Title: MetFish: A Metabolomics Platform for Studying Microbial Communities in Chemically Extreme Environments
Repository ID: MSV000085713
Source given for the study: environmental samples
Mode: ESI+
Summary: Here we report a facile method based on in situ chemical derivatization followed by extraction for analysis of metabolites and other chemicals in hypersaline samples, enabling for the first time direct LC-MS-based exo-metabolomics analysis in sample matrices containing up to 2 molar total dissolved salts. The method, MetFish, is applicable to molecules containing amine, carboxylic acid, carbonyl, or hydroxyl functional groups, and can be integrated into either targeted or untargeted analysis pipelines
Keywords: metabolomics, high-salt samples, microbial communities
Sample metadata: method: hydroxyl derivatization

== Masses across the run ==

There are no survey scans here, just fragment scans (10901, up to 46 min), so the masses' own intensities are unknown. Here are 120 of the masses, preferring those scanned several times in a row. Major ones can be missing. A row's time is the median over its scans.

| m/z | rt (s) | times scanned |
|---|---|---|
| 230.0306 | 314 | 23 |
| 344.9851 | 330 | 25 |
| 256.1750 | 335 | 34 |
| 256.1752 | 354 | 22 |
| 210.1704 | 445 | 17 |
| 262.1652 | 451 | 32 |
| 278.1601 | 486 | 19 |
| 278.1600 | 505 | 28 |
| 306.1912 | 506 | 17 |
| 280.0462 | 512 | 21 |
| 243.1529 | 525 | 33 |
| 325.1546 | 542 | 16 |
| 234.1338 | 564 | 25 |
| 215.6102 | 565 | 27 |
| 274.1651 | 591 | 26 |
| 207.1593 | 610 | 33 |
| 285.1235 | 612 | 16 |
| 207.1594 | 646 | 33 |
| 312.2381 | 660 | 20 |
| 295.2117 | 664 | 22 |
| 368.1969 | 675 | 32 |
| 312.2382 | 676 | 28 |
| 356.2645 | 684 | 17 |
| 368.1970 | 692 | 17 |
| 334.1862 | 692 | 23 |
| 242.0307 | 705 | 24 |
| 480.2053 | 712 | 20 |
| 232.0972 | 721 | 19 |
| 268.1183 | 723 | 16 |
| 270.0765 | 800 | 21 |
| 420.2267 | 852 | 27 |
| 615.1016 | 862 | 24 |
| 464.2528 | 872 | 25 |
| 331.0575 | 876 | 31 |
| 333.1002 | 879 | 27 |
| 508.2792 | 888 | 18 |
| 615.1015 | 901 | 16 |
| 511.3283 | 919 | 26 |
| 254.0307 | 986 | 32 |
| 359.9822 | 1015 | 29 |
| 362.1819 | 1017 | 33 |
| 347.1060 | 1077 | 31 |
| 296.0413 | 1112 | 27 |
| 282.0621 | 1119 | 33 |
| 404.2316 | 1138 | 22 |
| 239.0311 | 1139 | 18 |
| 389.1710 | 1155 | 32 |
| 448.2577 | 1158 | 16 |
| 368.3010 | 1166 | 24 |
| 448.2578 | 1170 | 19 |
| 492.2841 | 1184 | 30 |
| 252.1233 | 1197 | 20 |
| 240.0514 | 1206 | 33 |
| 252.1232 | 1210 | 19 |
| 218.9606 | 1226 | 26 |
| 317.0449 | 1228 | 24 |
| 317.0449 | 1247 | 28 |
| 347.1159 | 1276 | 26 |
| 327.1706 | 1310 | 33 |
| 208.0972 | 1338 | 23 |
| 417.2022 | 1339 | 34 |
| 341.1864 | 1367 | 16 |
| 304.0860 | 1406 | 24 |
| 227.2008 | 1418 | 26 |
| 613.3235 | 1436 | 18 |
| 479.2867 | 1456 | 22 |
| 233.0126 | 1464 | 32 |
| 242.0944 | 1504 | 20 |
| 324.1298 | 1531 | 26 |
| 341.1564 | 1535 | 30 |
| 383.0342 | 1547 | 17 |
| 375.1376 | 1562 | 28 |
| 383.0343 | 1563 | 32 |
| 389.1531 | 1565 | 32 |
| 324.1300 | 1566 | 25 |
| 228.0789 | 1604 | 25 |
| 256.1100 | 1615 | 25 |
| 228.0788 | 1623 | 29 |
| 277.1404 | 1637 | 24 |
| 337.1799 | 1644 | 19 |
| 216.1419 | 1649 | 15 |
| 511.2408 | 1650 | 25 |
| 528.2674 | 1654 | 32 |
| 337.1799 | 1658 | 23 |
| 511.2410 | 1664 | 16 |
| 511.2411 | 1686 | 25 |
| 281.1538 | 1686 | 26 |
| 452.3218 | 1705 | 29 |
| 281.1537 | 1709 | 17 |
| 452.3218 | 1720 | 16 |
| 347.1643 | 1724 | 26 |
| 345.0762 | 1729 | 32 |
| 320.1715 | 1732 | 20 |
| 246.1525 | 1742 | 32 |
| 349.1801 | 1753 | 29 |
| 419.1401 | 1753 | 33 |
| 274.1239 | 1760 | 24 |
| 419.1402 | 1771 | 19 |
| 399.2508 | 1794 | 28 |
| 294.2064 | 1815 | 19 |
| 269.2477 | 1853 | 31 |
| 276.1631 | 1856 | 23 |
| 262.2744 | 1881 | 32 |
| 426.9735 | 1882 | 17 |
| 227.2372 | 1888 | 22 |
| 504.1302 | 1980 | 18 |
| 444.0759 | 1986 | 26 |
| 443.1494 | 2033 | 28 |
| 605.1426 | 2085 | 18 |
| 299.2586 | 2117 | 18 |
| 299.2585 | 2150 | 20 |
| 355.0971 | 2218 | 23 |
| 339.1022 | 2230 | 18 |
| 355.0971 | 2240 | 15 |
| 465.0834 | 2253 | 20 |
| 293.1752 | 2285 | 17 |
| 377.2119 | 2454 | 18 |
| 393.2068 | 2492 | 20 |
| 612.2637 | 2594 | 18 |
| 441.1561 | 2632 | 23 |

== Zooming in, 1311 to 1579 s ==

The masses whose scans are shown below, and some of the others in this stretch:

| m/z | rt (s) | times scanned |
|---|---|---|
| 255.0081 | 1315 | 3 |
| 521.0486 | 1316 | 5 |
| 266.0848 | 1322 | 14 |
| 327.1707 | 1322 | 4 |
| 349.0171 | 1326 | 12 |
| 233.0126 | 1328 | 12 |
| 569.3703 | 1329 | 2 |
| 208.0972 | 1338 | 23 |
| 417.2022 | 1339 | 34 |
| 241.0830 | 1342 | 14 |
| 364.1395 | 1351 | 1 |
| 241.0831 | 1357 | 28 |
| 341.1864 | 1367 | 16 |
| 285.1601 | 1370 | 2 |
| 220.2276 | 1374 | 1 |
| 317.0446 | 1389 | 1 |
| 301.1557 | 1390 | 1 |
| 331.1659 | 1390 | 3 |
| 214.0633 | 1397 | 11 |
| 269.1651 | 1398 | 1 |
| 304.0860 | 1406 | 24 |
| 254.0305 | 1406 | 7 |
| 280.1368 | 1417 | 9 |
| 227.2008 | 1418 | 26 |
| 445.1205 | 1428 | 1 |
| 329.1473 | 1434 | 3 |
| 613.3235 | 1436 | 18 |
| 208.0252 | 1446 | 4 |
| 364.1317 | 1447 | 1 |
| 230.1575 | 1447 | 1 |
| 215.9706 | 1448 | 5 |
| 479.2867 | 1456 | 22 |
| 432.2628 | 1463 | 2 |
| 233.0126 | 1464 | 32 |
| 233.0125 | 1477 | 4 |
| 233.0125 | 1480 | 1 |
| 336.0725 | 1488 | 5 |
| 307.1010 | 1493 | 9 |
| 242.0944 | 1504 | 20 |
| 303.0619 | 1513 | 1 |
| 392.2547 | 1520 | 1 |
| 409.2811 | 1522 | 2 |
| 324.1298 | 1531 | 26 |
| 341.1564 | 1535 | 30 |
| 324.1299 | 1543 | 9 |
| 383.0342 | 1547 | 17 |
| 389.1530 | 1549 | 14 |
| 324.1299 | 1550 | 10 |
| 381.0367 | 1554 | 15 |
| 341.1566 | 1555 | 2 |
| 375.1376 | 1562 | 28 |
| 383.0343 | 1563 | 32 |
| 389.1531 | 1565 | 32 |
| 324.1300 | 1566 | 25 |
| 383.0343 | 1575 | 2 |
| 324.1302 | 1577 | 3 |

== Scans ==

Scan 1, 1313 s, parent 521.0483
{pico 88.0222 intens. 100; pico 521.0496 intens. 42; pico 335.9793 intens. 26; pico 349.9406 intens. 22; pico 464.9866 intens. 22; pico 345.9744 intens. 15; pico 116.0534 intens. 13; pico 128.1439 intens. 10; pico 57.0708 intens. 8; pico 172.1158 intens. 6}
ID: Neutral losses: C4H8 to 464.9866. Small ions: 128.1439 C8H18N+.

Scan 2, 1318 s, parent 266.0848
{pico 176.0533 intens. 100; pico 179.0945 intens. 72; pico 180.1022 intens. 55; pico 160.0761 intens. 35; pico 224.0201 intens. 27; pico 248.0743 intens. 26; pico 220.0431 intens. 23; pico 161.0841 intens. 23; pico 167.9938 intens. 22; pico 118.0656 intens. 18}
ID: Ion C13H16NO3S+, likely [M+H]+ of C13H15NO3S; structure open. (p = 0.84).
Assigned peaks: 118.0656 = C8H8N+; 160.0761 = C10H10NO+; 161.0841 = C10H11NO+•; 176.0533 = C10H10NS+ (C3H6O3 lost); 179.0945 = C10H13NO2+•; 180.1022 = C10H14NO2+ (C3H2OS lost); 220.0431 = C11H10NO2S+ (C2H6O lost); 248.0743 = C13H14NO2S+ (H2O lost)

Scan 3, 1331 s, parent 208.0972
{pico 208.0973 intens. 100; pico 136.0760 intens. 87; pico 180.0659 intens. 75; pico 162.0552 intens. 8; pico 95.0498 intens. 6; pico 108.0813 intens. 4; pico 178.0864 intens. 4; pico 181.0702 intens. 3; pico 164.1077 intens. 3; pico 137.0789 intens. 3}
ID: Ion C11H14NO3+, likely [M+H]+ of C11H13NO3; structure open. (p = 0.71).
Structure candidates for C11H13NO3 [M+H]+, most likely first: ethyl 4-[formyl(methyl)amino]benzoate, CCOC(=O)c1ccc(N(C)C=O)cc1 14%; ethyl N-(4-formylphenyl)-N-methylcarbamate, CCOC(=O)N(C)c1ccc(C=O)cc1 4%; other 82%
Assigned peaks: 95.0498 = C6H7O+; 108.0813 = C7H10N+; 136.0760 = C8H10NO+ (C3H4O2 lost); 162.0552 = C9H8NO2+ (C2H6O lost); 178.0864 = C10H12NO2+ (CH2O lost); 180.0659 = C9H10NO3+ (C2H4 lost); 208.0973 = C11H14NO3+ (precursor)

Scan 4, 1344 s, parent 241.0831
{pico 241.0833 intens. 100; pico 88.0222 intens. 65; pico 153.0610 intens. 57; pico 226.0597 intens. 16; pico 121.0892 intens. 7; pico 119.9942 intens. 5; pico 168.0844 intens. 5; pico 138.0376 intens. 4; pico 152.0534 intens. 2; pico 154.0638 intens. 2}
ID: Ion C11H17N2S2+, likely [M+H]+ of C11H16N2S2; structure open. (p = 0.95).
Structure candidates for C11H16N2S2 [M+H]+, most likely first: CN(C)C(=S)Sc1ccc(N(C)C)cc1 (in silico) 21%; other 79%
Assigned peaks: 88.0222 = C3H6NS+; 119.9942 = C3H6NS2+; 121.0892 = C8H11N+•; 138.0376 = C7H8NS+; 153.0610 = C8H11NS+•; 168.0844 = C9H14NS+ (C2H3NS lost); 226.0597 = C10H14N2S2+•; 241.0833 = C11H17N2S2+ (precursor)

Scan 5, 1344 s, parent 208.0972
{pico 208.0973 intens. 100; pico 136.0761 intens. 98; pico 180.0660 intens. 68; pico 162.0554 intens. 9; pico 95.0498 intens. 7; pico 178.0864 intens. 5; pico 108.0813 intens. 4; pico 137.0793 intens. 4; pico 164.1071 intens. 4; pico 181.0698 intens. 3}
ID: Ion C11H14NO3+, likely [M+H]+ of C11H13NO3; structure open. (p = 0.71).
Structure candidates for C11H13NO3 [M+H]+, most likely first: ethyl 4-[formyl(methyl)amino]benzoate, CCOC(=O)c1ccc(N(C)C=O)cc1 14%; ethyl N-(4-formylphenyl)-N-methylcarbamate, CCOC(=O)N(C)c1ccc(C=O)cc1 4%; other 82%
Assigned peaks: 95.0498 = C6H7O+; 108.0813 = C7H10N+; 136.0761 = C8H10NO+ (C3H4O2 lost); 162.0554 = C9H8NO2+ (C2H6O lost); 178.0864 = C10H12NO2+ (CH2O lost); 180.0660 = C9H10NO3+ (C2H4 lost); 208.0973 = C11H14NO3+ (precursor)

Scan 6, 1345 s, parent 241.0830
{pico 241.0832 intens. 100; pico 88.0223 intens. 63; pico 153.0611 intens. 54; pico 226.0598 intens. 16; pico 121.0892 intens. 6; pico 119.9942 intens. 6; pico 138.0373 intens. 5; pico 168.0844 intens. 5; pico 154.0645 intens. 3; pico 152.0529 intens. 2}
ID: Ion C11H17N2S2+, likely [M+H]+ of C11H16N2S2; structure open. (p = 0.95). Likely class: Organonitrogen compounds.
Structure candidates for C11H16N2S2 [M+H]+, most likely first: CN(C)C(=S)Sc1ccc(N(C)C)cc1 (in silico) 21%; other 79%
Assigned peaks: 88.0223 = C3H6NS+; 119.9942 = C3H6NS2+; 121.0892 = C8H11N+•; 138.0373 = C7H8NS+; 153.0611 = C8H11NS+•; 168.0844 = C9H14NS+ (C2H3NS lost); 226.0598 = C10H14N2S2+•; 241.0832 = C11H17N2S2+ (precursor)

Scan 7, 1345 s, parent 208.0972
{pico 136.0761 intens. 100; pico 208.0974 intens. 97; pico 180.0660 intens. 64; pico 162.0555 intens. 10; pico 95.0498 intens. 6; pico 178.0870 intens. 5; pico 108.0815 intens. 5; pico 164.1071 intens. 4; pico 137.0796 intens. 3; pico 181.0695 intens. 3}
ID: Ion C11H14NO3+, likely [M+H]+ of C11H13NO3; structure open. (p = 0.71).
Structure candidates for C11H13NO3 [M+H]+, most likely first: ethyl 4-[formyl(methyl)amino]benzoate, CCOC(=O)c1ccc(N(C)C=O)cc1 14%; ethyl N-(4-formylphenyl)-N-methylcarbamate, CCOC(=O)N(C)c1ccc(C=O)cc1 4%; other 82%
Assigned peaks: 95.0498 = C6H7O+; 108.0815 = C7H10N+; 136.0761 = C8H10NO+ (C3H4O2 lost); 162.0555 = C9H8NO2+ (C2H6O lost); 178.0870 = C10H12NO2+ (CH2O lost); 180.0660 = C9H10NO3+ (C2H4 lost); 208.0974 = C11H14NO3+ (precursor)

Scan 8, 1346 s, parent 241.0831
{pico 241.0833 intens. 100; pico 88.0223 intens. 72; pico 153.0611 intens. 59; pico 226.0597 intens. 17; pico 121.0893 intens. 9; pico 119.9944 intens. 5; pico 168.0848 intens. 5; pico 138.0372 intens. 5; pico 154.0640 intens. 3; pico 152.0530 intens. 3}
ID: Ion C11H17N2S2+, likely [M+H]+ of C11H16N2S2; structure open. (p = 0.95). Likely class: Organonitrogen compounds.
Structure candidates for C11H16N2S2 [M+H]+, most likely first: CN(C)C(=S)Sc1ccc(N(C)C)cc1 (in silico) 21%; other 79%
Assigned peaks: 88.0223 = C3H6NS+; 119.9944 = C3H6NS2+; 121.0893 = C8H11N+•; 138.0372 = C7H8NS+; 153.0611 = C8H11NS+•; 168.0848 = C9H14NS+ (C2H3NS lost); 226.0597 = C10H14N2S2+•; 241.0833 = C11H17N2S2+ (precursor)

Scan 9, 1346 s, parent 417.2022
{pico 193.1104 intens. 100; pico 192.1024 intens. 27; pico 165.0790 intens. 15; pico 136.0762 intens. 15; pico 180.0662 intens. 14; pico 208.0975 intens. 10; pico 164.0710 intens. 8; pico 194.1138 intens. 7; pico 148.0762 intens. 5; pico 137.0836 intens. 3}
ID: Formula C22H28N2O6 ([M+H]+), rings plus double bonds: 10. No structure assigned.
Assigned peaks: 136.0762 = C8H10NO+; 148.0762 = C9H10NO+; 164.0710 = C9H10NO2+; 165.0790 = C9H11NO2+•; 180.0662 = C9H10NO3+; 192.1024 = C11H14NO2+; 193.1104 = C11H15NO2+•; 208.0975 = C11H14NO3+

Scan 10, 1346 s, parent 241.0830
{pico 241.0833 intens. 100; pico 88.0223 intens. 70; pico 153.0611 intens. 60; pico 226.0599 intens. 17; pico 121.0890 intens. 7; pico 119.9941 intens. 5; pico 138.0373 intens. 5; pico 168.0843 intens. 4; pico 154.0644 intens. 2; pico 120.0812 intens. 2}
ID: Ion C11H17N2S2+, likely [M+H]+ of C11H16N2S2; structure open. (p = 0.95). Likely class: Organonitrogen compounds.
Structure candidates for C11H16N2S2 [M+H]+, most likely first: CN(C)C(=S)Sc1ccc(N(C)C)cc1 (in silico) 21%; other 79%
Assigned peaks: 88.0223 = C3H6NS+; 119.9941 = C3H6NS2+; 121.0890 = C8H11N+•; 138.0373 = C7H8NS+; 153.0611 = C8H11NS+•; 168.0843 = C9H14NS+ (C2H3NS lost); 226.0599 = C10H14N2S2+•; 241.0833 = C11H17N2S2+ (precursor)

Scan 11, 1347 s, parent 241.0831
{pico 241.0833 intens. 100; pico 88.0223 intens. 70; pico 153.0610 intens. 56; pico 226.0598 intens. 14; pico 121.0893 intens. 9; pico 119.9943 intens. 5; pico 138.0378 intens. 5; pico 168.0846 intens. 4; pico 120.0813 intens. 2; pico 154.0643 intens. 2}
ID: Ion C11H17N2S2+, likely [M+H]+ of C11H16N2S2; structure open. (p = 0.95). Likely class: Organonitrogen compounds.
Structure candidates for C11H16N2S2 [M+H]+, most likely first: CN(C)C(=S)Sc1ccc(N(C)C)cc1 (in silico) 21%; other 79%
Assigned peaks: 88.0223 = C3H6NS+; 119.9943 = C3H6NS2+; 121.0893 = C8H11N+•; 138.0378 = C7H8NS+; 153.0610 = C8H11NS+•; 168.0846 = C9H14NS+ (C2H3NS lost); 226.0598 = C10H14N2S2+•; 241.0833 = C11H17N2S2+ (precursor)

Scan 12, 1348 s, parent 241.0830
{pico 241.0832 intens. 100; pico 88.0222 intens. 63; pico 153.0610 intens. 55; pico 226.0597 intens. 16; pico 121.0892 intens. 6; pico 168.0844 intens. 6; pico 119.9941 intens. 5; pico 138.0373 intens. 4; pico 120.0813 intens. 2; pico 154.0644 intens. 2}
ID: Ion C11H17N2S2+, likely [M+H]+ of C11H16N2S2; structure open. (p = 0.95). Likely class: Organonitrogen compounds.
Structure candidates for C11H16N2S2 [M+H]+, most likely first: CN(C)C(=S)Sc1ccc(N(C)C)cc1 (in silico) 21%; other 79%
Assigned peaks: 88.0222 = C3H6NS+; 119.9941 = C3H6NS2+; 138.0373 = C7H8NS+; 153.0610 = C8H11NS+•; 168.0844 = C9H14NS+ (C2H3NS lost); 226.0597 = C10H14N2S2+•; 241.0832 = C11H17N2S2+ (precursor)

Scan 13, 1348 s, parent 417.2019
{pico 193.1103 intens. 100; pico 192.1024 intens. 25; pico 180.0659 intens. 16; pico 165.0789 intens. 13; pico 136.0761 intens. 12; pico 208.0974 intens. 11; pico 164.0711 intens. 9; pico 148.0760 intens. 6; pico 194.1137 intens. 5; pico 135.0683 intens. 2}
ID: Tentative formulas, best first: C22H29N2O6+, score 0.74. If right, neutral C22H28N2O6, [M+H]+. Assuming C22H29N2O6+: fragment formulas: 208.0974 C11H14NO3+, 192.1024 C11H14NO2+, 180.0659 C9H10NO3+, 164.0711 C9H10NO2+, 148.0760 C9H10NO+, 136.0761 C8H10NO+.

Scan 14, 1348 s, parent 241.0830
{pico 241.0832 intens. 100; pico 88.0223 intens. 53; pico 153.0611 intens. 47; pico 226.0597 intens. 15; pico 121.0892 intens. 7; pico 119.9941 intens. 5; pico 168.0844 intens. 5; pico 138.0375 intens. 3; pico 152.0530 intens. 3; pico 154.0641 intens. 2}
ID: Ion C11H17N2S2+, likely [M+H]+ of C11H16N2S2; structure open. (p = 0.95). Likely class: Organonitrogen compounds.
Structure candidates for C11H16N2S2 [M+H]+, most likely first: CN(C)C(=S)Sc1ccc(N(C)C)cc1 (in silico) 21%; other 79%
Assigned peaks: 88.0223 = C3H6NS+; 119.9941 = C3H6NS2+; 121.0892 = C8H11N+•; 138.0375 = C7H8NS+; 152.0530 = C8H10NS+ (C3H7NS lost); 153.0611 = C8H11NS+•; 168.0844 = C9H14NS+ (C2H3NS lost); 226.0597 = C10H14N2S2+•; 241.0832 = C11H17N2S2+ (precursor)

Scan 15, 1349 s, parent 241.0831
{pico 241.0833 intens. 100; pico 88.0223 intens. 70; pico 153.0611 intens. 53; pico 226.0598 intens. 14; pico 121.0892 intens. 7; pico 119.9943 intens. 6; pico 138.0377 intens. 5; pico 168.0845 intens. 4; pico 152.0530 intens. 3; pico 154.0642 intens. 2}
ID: Ion C11H17N2S2+, likely [M+H]+ of C11H16N2S2; structure open. (p = 0.95). Likely class: Organonitrogen compounds.
Structure candidates for C11H16N2S2 [M+H]+, most likely first: CN(C)C(=S)Sc1ccc(N(C)C)cc1 (in silico) 21%; other 79%
Assigned peaks: 88.0223 = C3H6NS+; 119.9943 = C3H6NS2+; 138.0377 = C7H8NS+; 152.0530 = C8H10NS+ (C3H7NS lost); 153.0611 = C8H11NS+•; 168.0845 = C9H14NS+ (C2H3NS lost); 226.0598 = C10H14N2S2+•; 241.0833 = C11H17N2S2+ (precursor)

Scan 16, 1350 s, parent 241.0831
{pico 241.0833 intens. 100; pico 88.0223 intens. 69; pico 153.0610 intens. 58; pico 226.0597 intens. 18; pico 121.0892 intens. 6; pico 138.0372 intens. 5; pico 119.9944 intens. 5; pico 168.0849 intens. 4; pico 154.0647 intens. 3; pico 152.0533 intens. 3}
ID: Ion C11H17N2S2+, likely [M+H]+ of C11H16N2S2; structure open. (p = 0.95). Likely class: Organonitrogen compounds.
Structure candidates for C11H16N2S2 [M+H]+, most likely first: CN(C)C(=S)Sc1ccc(N(C)C)cc1 (in silico) 21%; other 79%
Assigned peaks: 88.0223 = C3H6NS+; 119.9944 = C3H6NS2+; 138.0372 = C7H8NS+; 153.0610 = C8H11NS+•; 168.0849 = C9H14NS+ (C2H3NS lost); 226.0597 = C10H14N2S2+•; 241.0833 = C11H17N2S2+ (precursor)

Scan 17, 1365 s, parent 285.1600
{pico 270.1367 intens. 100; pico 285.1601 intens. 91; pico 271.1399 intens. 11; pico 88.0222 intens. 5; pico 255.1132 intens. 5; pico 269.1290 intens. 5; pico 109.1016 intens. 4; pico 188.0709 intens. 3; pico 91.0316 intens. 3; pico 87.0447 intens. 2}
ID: Ion C17H21N2O2+, likely [M+H]+ of C17H20N2O2; structure open.

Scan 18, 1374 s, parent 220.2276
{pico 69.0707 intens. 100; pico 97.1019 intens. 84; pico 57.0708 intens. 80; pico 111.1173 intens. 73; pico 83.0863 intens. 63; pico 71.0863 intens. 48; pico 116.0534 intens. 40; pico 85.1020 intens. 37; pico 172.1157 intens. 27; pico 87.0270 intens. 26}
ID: No confident match or formula.

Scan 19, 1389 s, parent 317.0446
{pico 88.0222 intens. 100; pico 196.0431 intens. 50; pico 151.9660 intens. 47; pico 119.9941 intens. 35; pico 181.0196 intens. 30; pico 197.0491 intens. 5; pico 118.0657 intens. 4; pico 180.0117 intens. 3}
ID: Tentative formulas, best first: C11H13N2O7S+, score 0.10.

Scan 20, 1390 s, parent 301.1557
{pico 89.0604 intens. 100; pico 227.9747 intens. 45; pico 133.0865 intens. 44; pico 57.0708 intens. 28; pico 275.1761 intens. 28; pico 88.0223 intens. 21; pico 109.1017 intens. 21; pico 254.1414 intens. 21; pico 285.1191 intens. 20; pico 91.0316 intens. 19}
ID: Small ions: 133.0865 C6H13O3+, 109.1017 C8H13+, 89.0604 C4H9O2+.

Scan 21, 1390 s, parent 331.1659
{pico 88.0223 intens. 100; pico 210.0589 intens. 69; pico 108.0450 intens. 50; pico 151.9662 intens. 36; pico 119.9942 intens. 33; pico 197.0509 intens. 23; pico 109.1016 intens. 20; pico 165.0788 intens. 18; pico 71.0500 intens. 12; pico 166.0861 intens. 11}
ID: Small ions: 109.1016 C8H13+, 108.0450 C6H6NO+.

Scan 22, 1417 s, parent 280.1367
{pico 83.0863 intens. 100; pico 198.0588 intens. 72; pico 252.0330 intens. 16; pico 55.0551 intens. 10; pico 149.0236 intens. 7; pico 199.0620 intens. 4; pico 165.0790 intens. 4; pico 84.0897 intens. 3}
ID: Ion formula probably C15H22NO2S+. (p = 0.67).
Assigned peaks: 55.0551 = C4H7+; 83.0863 = C6H11+; 198.0588 = C9H12NO2S+ (C6H10 lost)

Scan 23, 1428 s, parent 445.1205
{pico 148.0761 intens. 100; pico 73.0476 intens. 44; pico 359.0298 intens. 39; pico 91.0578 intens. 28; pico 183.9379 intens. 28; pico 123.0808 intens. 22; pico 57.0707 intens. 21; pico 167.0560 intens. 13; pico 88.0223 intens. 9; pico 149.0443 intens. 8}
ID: Small ions: 148.0761 C9H10NO+, 123.0808 C8H11O+.

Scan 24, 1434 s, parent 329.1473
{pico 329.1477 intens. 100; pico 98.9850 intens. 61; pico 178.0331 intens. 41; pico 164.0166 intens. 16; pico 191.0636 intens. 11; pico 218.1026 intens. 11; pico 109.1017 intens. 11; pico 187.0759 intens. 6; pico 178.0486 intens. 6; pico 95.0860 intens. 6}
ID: Ion formula probably C16H22N2NaO4+. Another ion of the same compound would help confirm this.

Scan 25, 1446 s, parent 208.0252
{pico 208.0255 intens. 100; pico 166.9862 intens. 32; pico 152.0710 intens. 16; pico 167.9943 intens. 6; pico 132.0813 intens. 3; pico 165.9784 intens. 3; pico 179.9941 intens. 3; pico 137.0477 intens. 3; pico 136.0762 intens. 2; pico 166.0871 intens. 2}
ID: Not annotated.

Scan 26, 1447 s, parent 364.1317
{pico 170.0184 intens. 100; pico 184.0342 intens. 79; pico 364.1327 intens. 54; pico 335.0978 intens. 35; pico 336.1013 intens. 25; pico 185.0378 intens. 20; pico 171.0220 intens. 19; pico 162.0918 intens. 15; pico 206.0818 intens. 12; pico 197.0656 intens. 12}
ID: Neutral losses: C2H4 to 336.1013. Small ions: 162.0918 C10H12NO+.

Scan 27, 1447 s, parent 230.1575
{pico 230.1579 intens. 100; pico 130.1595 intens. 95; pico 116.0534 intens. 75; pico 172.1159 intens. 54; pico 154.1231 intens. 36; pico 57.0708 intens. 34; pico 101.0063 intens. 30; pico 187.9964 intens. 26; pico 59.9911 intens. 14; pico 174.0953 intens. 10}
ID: Ion C12H24NOS+, likely [M+H]+ of C12H23NOS; structure open. (p = 0.99).
Structure candidates for C12H23NOS [M+H]+, most likely first: CCCCN(CCCC)C(=S)CC(C)=O (in silico) 19%; other 81%
Assigned peaks: 57.0708 = C4H9+; 59.9911 = CH2NS+; 101.0063 = C4H5OS+; 116.0534 = C5H10NS+; 130.1595 = C8H20N+ (C4H4OS lost); 154.1231 = C9H16NO+ (C3H8S lost); 172.1159 = C9H18NS+ (C3H6O lost); 174.0953 = C8H16NOS+ (C4H8 lost); 230.1579 = C12H24NOS+ (precursor)

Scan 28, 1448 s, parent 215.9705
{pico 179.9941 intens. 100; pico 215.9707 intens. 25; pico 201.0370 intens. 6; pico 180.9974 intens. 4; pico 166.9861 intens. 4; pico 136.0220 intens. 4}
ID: Ion C8H7ClNS2+, likely [M+H]+ of C8H6ClNS2; structure open. (p = 0.99).
Structure candidates for C8H6ClNS2 [M+H]+, most likely first: 2-(chloromethylsulfanyl)-1,3-benzothiazole, ClCSc1nc2ccccc2s1 28%; 3-(chloromethyl)-1,3-benzothiazole-2-thione, S=c1sc2ccccc2n1CCl 9%; other 63%
Assigned peaks: 179.9941 = C8H6NS2+ (HCl lost); 215.9707 = C8H7ClNS2+ (precursor)

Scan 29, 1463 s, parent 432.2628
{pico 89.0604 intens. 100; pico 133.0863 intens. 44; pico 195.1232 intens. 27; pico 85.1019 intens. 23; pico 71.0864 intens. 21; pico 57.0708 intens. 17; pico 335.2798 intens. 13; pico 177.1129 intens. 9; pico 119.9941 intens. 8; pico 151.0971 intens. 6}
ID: Tentatively CCCCCCCCCCOCCOCCOCCOCCOS(=O)(=O)O or a related isomer (C18H38O8S, [M+NH4]+). (p = 0.67).
Assigned peaks: 57.0708 = C4H9+; 71.0864 = C5H11+; 85.1019 = C6H13+; 89.0604 = C4H9O2+; 133.0863 = C6H13O3+; 151.0971 = C6H15O4+; 177.1129 = C8H17O4+; 195.1232 = C8H19O5+

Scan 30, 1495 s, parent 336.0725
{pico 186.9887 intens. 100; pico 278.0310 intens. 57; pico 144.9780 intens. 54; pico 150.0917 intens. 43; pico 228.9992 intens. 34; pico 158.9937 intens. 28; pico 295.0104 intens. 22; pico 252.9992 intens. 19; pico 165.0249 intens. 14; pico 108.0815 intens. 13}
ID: Ion formula probably C16H18NO3S2+. (p = 0.57).
Assigned peaks: 108.0815 = C7H10N+; 144.9780 = C5H5OS2+; 150.0917 = C9H12NO+; 158.9937 = C6H7OS2+; 165.0249 = C8H7NOS+•; 186.9887 = C7H7O2S2+; 228.9992 = C9H9O3S2+; 252.9992 = C11H9O3S2+ (C5H9N lost); 278.0310 = C13H12NO2S2+ (C3H6O lost)

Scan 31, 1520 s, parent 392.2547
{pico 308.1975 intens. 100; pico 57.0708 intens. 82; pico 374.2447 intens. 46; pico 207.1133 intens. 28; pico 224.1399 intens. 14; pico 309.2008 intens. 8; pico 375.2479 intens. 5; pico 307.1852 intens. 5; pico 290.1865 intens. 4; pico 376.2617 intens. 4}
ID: Ion C21H34N3O4+, likely [M+H]+ of C21H33N3O4; structure open. (p = 0.75).
Structure candidates for C21H33N3O4 [M+H]+, most likely first: CC(C)(C)C(=O)Nc1cc(NC(=O)C(C)(C)C)c(O)c(NC(=O)C(C)(C)C)c1 (in silico) 19%; other 81%
Assigned peaks: 57.0708 = C4H9+; 207.1133 = C11H15N2O2+; 224.1399 = C11H18N3O2+; 308.1975 = C16H26N3O3+ (C5H8O lost); 374.2447 = C21H32N3O3+ (H2O lost)

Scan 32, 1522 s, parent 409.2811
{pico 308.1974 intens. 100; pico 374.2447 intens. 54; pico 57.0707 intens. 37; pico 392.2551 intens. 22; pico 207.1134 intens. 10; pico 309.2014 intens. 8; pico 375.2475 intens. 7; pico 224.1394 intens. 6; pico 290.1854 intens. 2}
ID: Comes out with scan 31, and together they fit one molecule, C21H33N3O4, as [M+H]+ there and [M+NH4]+ here. So this ion is probably C21H37N4O4+.

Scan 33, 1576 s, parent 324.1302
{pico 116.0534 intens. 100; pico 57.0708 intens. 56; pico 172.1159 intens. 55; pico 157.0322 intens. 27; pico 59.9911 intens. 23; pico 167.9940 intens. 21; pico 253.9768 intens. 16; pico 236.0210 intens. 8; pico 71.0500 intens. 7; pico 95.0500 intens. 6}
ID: Small ions: 95.0500 C6H7O+.

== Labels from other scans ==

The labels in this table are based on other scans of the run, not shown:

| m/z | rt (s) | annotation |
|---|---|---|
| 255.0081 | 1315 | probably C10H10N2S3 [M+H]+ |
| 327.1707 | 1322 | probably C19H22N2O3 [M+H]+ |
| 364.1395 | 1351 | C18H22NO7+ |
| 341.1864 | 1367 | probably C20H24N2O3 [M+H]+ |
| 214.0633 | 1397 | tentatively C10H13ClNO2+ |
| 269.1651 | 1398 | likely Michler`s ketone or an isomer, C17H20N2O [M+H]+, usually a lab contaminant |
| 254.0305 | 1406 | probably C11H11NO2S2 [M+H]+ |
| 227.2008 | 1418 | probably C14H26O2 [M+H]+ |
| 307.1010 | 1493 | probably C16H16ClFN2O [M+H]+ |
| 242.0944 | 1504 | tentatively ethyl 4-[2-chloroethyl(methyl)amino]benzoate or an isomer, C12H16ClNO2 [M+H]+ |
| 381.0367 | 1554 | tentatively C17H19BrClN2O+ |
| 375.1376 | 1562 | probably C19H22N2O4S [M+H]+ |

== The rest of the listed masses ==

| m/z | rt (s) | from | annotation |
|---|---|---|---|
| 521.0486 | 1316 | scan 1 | unknown |
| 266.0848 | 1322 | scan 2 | probably C13H15NO3S [M+H]+ |
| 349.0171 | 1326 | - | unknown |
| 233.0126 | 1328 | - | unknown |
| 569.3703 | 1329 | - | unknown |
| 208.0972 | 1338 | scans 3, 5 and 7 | probably C11H13NO3 [M+H]+ |
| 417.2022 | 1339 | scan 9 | probably C22H28N2O6 [M+H]+ |
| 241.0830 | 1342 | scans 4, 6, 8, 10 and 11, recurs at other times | probably C11H16N2S2 [M+H]+ (perhaps background, or a peak's tail) |
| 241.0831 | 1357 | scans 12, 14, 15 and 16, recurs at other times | probably C11H16N2S2 [M+H]+ (perhaps background, or a peak's tail) |
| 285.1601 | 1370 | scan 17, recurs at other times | probably C17H20N2O2 [M+H]+ (perhaps background, or a peak's tail) |
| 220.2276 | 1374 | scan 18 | unknown |
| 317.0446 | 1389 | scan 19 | unknown |
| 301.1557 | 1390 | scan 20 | unknown |
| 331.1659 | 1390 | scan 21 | unknown |
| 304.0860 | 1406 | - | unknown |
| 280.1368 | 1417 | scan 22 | tentatively C15H22NO2S+ |
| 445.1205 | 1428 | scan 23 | unknown |
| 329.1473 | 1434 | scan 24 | tentatively C16H22N2NaO4+ |
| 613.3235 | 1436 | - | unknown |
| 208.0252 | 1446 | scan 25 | unknown |
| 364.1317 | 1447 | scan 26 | unknown |
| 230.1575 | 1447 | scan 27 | probably C12H23NOS [M+H]+ |
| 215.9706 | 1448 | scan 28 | probably C8H6ClNS2 [M+H]+ |
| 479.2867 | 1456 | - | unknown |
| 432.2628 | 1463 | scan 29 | tentatively CCCCCCCCCCOCCOCCOCCOCCOS(=O)(=O)O or an isomer, C18H38O8S [M+NH4]+, usually a lab contaminant |
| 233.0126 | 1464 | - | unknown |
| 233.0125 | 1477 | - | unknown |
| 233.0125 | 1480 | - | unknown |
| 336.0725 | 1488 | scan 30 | tentatively C16H18NO3S2+ |
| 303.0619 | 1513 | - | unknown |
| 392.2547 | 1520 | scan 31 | probably C21H33N3O4 [M+H]+ |
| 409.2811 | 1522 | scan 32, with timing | probably [M+NH4]+ of the molecule that gives 392.2547 (C21H33N3O4) |
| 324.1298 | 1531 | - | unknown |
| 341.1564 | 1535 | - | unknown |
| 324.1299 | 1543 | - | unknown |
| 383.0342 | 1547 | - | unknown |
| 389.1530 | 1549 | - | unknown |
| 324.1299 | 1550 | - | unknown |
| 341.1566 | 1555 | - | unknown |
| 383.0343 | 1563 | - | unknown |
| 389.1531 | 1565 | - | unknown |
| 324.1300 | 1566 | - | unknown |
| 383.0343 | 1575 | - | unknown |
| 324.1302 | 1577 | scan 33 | unknown |

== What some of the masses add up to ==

- At 1520 s, 2 masses probably come from one molecule, C21H33N3O4: 392.2547 [M+H]+ and 409.2811 [M+NH4]+.